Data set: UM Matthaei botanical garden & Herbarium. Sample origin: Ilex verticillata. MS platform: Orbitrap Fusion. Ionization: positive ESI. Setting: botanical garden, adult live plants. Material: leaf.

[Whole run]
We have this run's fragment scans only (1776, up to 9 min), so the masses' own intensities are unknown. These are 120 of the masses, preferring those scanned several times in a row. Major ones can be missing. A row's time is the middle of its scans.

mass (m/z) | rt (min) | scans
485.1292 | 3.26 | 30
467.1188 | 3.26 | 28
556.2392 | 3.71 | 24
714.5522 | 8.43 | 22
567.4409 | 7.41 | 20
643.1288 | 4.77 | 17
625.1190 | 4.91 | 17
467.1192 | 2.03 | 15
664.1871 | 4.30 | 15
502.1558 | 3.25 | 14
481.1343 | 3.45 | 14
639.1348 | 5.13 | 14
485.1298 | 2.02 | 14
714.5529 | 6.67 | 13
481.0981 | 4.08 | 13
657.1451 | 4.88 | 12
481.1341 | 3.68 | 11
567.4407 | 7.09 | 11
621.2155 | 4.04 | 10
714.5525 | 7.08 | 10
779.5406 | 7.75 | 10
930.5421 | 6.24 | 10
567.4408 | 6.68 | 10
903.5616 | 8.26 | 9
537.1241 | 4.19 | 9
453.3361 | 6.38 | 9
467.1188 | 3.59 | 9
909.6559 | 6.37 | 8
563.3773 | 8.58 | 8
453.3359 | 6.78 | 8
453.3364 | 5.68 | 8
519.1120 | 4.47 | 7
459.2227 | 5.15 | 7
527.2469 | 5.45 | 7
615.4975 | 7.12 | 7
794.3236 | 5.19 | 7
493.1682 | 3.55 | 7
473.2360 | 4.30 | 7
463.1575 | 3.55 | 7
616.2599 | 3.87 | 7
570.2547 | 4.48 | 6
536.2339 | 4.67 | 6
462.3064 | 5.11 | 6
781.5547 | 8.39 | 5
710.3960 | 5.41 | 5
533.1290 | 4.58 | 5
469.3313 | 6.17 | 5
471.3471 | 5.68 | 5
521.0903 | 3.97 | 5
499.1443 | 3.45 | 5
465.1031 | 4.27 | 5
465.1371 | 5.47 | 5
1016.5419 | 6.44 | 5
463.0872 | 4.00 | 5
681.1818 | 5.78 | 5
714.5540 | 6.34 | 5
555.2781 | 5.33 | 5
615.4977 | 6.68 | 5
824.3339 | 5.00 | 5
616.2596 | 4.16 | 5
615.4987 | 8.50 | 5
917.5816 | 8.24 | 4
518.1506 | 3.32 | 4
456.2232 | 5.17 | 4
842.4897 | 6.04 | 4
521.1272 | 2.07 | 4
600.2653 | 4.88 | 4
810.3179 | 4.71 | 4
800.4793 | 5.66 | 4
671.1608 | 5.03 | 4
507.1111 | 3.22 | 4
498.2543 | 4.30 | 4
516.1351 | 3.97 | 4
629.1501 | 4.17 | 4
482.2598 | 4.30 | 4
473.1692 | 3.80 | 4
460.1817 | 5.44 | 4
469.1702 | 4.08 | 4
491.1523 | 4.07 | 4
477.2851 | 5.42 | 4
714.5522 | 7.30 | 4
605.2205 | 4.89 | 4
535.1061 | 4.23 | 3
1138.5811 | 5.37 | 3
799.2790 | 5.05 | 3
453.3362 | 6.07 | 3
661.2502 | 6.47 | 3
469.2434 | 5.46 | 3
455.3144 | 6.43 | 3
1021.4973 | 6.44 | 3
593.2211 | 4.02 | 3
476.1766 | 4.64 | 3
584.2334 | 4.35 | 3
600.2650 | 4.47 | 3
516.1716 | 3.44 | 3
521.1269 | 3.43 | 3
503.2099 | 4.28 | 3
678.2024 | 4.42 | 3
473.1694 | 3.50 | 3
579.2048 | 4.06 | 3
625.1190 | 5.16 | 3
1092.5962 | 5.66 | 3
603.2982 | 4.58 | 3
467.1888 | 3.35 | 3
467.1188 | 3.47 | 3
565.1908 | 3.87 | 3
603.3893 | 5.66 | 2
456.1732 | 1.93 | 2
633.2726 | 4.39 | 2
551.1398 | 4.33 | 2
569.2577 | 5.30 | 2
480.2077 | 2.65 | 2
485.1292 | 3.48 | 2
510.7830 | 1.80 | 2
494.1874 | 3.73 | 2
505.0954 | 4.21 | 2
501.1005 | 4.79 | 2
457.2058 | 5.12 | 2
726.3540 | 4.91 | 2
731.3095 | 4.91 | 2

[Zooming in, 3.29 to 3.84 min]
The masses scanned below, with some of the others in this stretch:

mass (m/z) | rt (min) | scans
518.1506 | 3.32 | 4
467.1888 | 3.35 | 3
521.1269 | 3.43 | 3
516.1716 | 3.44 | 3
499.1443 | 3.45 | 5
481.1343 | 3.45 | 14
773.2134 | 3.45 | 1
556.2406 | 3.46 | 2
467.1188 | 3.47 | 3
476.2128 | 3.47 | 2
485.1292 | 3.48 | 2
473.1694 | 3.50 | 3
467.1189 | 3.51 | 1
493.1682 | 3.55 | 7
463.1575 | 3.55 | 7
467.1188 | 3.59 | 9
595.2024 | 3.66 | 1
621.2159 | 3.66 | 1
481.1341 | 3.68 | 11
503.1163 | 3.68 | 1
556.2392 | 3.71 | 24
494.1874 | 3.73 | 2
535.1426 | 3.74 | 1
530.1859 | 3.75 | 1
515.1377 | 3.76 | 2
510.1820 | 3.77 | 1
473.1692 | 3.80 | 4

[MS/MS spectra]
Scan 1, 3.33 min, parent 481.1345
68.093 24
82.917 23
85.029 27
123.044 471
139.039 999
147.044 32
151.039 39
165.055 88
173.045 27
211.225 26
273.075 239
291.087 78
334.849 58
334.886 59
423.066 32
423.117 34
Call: Likely formula C22H24O12 ([M+H]+, ion C22H25O12+). Estimated probability 0.98. Likely class: Flavonoids.
Assigned peaks:
- m/z 291.087 C15H15O6+
- m/z 273.075 C15H13O5+
- m/z 165.055 C9H9O3+
- m/z 139.039 C7H7O3+
- m/z 123.044 C7H7O2+

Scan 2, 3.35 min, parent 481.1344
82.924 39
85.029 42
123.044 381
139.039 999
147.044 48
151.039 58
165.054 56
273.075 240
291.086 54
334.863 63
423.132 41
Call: Likely formula C22H24O12 ([M+H]+, ion C22H25O12+). Estimated probability 0.99.
Assigned peaks:
- m/z 291.086 C15H15O6+
- m/z 165.054 C9H9O3+
- m/z 151.039 C8H7O3+
- m/z 147.044 C9H7O2+
- m/z 139.039 C7H7O3+
- m/z 123.044 C7H7O2+
- m/z 85.029 C4H5O2+

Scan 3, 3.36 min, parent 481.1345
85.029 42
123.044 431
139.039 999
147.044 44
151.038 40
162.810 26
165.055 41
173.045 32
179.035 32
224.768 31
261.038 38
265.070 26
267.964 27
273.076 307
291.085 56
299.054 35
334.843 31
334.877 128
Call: Likely formula C22H24O12 ([M+H]+, ion C22H25O12+). Estimated probability 0.98.
Assigned peaks:
- m/z 273.076 C15H13O5+
- m/z 165.055 C9H9O3+
- m/z 147.044 C9H7O2+
- m/z 139.039 C7H7O3+
- m/z 123.044 C7H7O2+
- m/z 85.029 C4H5O2+

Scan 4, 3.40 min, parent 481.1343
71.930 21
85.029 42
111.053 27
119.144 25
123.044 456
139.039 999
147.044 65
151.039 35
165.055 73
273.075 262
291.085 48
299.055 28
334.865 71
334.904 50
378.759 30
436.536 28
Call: Likely formula C22H24O12 ([M+H]+, ion C22H25O12+). Estimated probability 0.98.
Assigned peaks:
- m/z 273.075 C15H13O5+
- m/z 165.055 C9H9O3+
- m/z 147.044 C9H7O2+
- m/z 139.039 C7H7O3+
- m/z 123.044 C7H7O2+
- m/z 85.029 C4H5O2+

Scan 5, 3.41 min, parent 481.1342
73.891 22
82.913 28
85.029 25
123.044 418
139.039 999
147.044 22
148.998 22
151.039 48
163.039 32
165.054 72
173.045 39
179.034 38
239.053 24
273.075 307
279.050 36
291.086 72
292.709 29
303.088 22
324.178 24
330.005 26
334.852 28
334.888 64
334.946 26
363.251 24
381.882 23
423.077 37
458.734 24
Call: Likely formula C22H24O12 ([M+H]+, ion C22H25O12+). Estimated probability 0.97. Likely class: Flavonoids.
Assigned peaks:
- m/z 291.086 C15H15O6+
- m/z 273.075 C15H13O5+
- m/z 165.054 C9H9O3+
- m/z 151.039 C8H7O3+
- m/z 139.039 C7H7O3+
- m/z 123.044 C7H7O2+

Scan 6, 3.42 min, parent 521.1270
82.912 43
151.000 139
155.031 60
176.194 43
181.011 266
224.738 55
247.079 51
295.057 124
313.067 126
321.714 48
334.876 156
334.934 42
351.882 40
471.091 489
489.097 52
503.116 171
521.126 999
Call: Ion formula probably C22H26NaO13+. Estimated probability 0.60.
Assigned peaks:
- m/z 521.126 C22H26NaO13+ precursor
- m/z 503.116 C22H24NaO12+
- m/z 313.067 C15H14NaO6+
- m/z 295.057 C15H12NaO5+
- m/z 247.079 C8H16NaO7+
- m/z 181.011 C6H6NaO5+
- m/z 155.031 C5H8NaO4+
- m/z 151.000 C5H4NaO4+

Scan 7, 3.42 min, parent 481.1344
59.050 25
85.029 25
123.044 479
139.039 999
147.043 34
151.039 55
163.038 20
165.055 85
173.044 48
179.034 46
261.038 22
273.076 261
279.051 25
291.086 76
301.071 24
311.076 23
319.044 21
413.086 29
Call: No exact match. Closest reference: Catechin 3-O-glucose, OCC1OC(OC2Cc3c(O)cc(O)cc3OC2c2ccc(O)c(O)c2)C(O)C(O)C1O ([M+H]+ 453.1391), shifted by +27.9949 (+CO). So [M+H]+ of C22H24O12. The formula is firmer than the structure.
Assigned peaks:
- m/z 311.076 C14H15O8+
- m/z 301.071 C16H13O6+
- m/z 291.086 C15H15O6+
- m/z 273.076 C15H13O5+
- m/z 179.034 C9H7O4+
- m/z 173.044 C7H9O5+
- m/z 165.055 C9H9O3+
- m/z 151.039 C8H7O3+
- m/z 147.043 C9H7O2+
- m/z 139.039 C7H7O3+
- m/z 123.044 C7H7O2+
- m/z 85.029 C4H5O2+

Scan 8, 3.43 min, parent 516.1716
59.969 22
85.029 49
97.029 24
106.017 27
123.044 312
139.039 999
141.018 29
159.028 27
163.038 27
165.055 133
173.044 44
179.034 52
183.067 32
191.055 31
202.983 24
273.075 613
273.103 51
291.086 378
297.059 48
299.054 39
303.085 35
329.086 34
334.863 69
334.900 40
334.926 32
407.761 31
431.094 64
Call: Likely formula C22H26O13 ([M+NH4]+, ion C22H30NO13+). Estimated probability 0.97.
Assigned peaks:
- m/z 291.086 C15H15O6+
- m/z 273.075 C15H13O5+
- m/z 179.034 C9H7O4+
- m/z 173.044 C7H9O5+
- m/z 165.055 C9H9O3+
- m/z 139.039 C7H7O3+
- m/z 123.044 C7H7O2+
- m/z 85.029 C4H5O2+

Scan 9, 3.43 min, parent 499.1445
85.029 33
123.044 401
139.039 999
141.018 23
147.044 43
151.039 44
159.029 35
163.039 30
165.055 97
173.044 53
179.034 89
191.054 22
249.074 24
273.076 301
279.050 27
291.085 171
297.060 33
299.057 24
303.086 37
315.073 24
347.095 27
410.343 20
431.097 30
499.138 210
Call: Comes out with scan 8, and together they fit one molecule, C22H26O13, as [M+NH4]+ there and [M+H]+ here. That would make the ion C22H27O13+.
Assigned peaks:
- m/z 291.085 C15H15O6+
- m/z 273.076 C15H13O5+
- m/z 191.054 C7H11O6+
- m/z 173.044 C7H9O5+
- m/z 165.055 C9H9O3+
- m/z 163.039 C9H7O3+
- m/z 151.039 C8H7O3+
- m/z 147.044 C9H7O2+
- m/z 139.039 C7H7O3+
- m/z 123.044 C7H7O2+
- m/z 85.029 C4H5O2+

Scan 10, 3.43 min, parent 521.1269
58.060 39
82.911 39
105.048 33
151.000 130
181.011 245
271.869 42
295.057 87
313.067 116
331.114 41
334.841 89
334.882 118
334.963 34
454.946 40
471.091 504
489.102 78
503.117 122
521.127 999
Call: Comes out with scan 8, and the two masses fit one molecule, C22H26O13, as [M+NH4]+ there and [M+Na]+ here. So this ion is probably C22H26NaO13+.
Assigned peaks:
- m/z 521.127 C22H26NaO13+ precursor
- m/z 503.117 C22H24NaO12+
- m/z 489.102 C21H22NaO12+
- m/z 331.114 C16H20NaO6+
- m/z 313.067 C15H14NaO6+
- m/z 295.057 C15H12NaO5+
- m/z 181.011 C6H6NaO5+
- m/z 151.000 C5H4NaO4+

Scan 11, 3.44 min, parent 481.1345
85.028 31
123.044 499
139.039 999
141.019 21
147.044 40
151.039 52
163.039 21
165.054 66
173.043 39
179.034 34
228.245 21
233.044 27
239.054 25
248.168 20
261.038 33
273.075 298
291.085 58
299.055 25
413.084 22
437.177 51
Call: Appears at about the same time as scan 8, and the two masses fit one molecule, C22H26O13, as [M+NH4]+ there and [M+H-H2O]+ here. So this ion is probably C22H25O12+.
Assigned peaks:
- m/z 291.085 C15H15O6+
- m/z 273.075 C15H13O5+
- m/z 233.044 C12H9O5+
- m/z 179.034 C9H7O4+
- m/z 165.054 C9H9O3+
- m/z 163.039 C9H7O3+
- m/z 151.039 C8H7O3+
- m/z 147.044 C9H7O2+
- m/z 139.039 C7H7O3+
- m/z 123.044 C7H7O2+
- m/z 85.028 C4H5O2+

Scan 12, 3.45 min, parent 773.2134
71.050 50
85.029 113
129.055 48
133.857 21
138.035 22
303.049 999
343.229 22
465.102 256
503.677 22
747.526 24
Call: Likely formula C33H40O21 ([M+H]+, ion C33H41O21+). Estimated probability 1.00. Likely class: Flavonoids.
Candidates for C33H40O21 [M+H]+, with the chance of each:
- 0.08 CC1OC(OC2C(Oc3c(-c4ccc(O)c(O)c4)oc4cc(OC5OC(CO)C(O)C(O)C5O)cc(O)c4c3=O)OC(CO)C(O)C2O)C(O)C(O)C1O
- 0.04 CC1OC(OCC2OC(Oc3c(-c4ccc(O)cc4)oc4cc(O)c(OC5OC(CO)C(O)C(O)C5O)c(O)c4c3=O)C(O)C(O)C2O)C(O)C(O)C1O
- 0.03 CC1OC(OCC2OC(Oc3cc(O)c4c(=O)c(OC5OC(CO)C(O)C(O)C5O)c(-c5ccc(O)c(O)c5)oc4c3)C(O)C(O)C2O)C(O)C(O)C1O
- 0.85 something else
Assigned peaks:
- m/z 465.102 C21H21O12+
- m/z 303.049 C15H11O7+
- m/z 129.055 C6H9O3+
- m/z 85.029 C4H5O2+
- m/z 71.050 C4H7O+

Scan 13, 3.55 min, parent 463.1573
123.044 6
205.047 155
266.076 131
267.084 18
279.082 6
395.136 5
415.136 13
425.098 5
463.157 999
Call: [M+Na]+ of C21H28O10; best candidate, uncertain: COc1cc(C(O)C(CO)Oc2c(OC)cc(C(O)C(O)CO)cc2OC)ccc1O. Estimated probability 0.61.
Candidates for C21H28O10 [M+Na]+, with the chance of each:
- 0.61 COc1cc(C(O)C(CO)Oc2c(OC)cc(C(O)C(O)CO)cc2OC)ccc1O
- 0.39 something else
Assigned peaks:
- m/z 463.157 C21H28NaO10+ precursor
- m/z 415.136 C20H24NaO8+
- m/z 267.084 C11H16NaO6+
- m/z 266.076 C11H15NaO6+•
- m/z 205.047 C9H10NaO4+
- m/z 123.044 C7H7O2+

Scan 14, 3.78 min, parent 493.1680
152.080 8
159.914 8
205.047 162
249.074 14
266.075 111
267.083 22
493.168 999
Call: Likely formula C22H30O11 ([M+Na]+, ion C22H30NaO11+). Estimated probability 0.98.
Candidates for C22H30O11 [M+Na]+, with the chance of each:
- 0.18 COc1cc(C(O)C(CO)Oc2c(OC)cc(C(O)C(O)CO)cc2OC)cc(OC)c1O (in silico)
- 0.82 something else
Assigned peaks:
- m/z 493.168 C22H30NaO11+ precursor
- m/z 266.075 C11H15NaO6+•
- m/z 249.074 C11H14NaO5+
- m/z 205.047 C9H10NaO4+

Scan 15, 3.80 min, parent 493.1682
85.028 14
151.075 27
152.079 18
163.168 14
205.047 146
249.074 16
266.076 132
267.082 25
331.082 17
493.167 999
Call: Likely formula C22H30O11 ([M+Na]+, ion C22H30NaO11+). Estimated probability 0.96.
Candidates for C22H30O11 [M+Na]+, with the chance of each:
- 0.18 COc1cc(C(O)C(CO)Oc2c(OC)cc(C(O)C(O)CO)cc2OC)cc(OC)c1O (in silico)
- 0.82 something else
Assigned peaks:
- m/z 493.167 C22H30NaO11+ precursor
- m/z 266.076 C11H15NaO6+•
- m/z 249.074 C11H14NaO5+
- m/z 205.047 C9H10NaO4+
- m/z 151.075 C9H11O2+
- m/z 85.028 C4H5O2+

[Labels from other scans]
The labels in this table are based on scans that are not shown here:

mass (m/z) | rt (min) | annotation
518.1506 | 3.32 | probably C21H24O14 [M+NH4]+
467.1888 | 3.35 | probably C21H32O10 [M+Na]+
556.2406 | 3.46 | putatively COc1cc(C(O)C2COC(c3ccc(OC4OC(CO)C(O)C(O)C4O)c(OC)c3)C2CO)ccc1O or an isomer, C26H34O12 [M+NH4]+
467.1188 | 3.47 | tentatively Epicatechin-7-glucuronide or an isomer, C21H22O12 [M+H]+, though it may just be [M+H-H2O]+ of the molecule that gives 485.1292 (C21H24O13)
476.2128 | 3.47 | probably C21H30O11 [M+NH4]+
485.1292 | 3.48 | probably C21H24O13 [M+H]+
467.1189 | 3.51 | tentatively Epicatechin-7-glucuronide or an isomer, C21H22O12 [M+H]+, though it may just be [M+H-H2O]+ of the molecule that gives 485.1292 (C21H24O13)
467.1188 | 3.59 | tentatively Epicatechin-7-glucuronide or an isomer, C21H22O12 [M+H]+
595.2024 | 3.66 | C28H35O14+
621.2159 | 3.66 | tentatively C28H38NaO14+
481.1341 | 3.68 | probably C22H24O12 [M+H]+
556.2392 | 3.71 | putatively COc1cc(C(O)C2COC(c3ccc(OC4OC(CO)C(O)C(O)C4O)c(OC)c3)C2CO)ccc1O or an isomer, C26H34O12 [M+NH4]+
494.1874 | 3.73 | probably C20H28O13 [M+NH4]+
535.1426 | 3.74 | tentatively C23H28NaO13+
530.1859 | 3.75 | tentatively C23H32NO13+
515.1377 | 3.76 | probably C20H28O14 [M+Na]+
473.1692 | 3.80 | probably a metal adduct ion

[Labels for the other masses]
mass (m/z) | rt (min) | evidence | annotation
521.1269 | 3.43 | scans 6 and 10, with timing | probably [M+Na]+ of the molecule that gives 499.1443 (C22H26O13)
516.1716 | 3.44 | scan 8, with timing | probably [M+NH4]+ of the molecule that gives 499.1443 (C22H26O13)
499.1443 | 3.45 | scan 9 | probably C22H26O13 [M+H]+
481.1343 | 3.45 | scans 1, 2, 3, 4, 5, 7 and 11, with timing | probably [M+H-H2O]+ of the molecule that gives 499.1443 (C22H26O13)
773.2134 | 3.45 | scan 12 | probably C33H40O21 [M+H]+
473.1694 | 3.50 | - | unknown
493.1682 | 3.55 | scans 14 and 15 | probably C22H30O11 [M+Na]+
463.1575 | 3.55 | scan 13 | tentatively COc1cc(C(O)C(CO)Oc2c(OC)cc(C(O)C(O)CO)cc2OC)ccc1O, C21H28O10 [M+Na]+
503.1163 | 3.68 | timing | probably [M+Na]+ of the molecule that gives 481.1341 (C22H24O12)
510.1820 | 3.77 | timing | probably [M+NH4]+ of the molecule that gives 515.1377 (C20H28O14)

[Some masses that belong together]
- At 3.45 min, 4 masses probably come from one molecule, C22H26O13: 499.1443 [M+H]+, 521.1269 [M+Na]+, 516.1716 [M+NH4]+ and 481.1343 [M+H-H2O]+.
- At 3.68 min, 2 masses probably come from one molecule, C22H24O12: 481.1341 [M+H]+ and 503.1163 [M+Na]+.
- At 3.76 min, 2 masses probably come from one molecule, C20H28O14: 515.1377 [M+Na]+ and 510.1820 [M+NH4]+.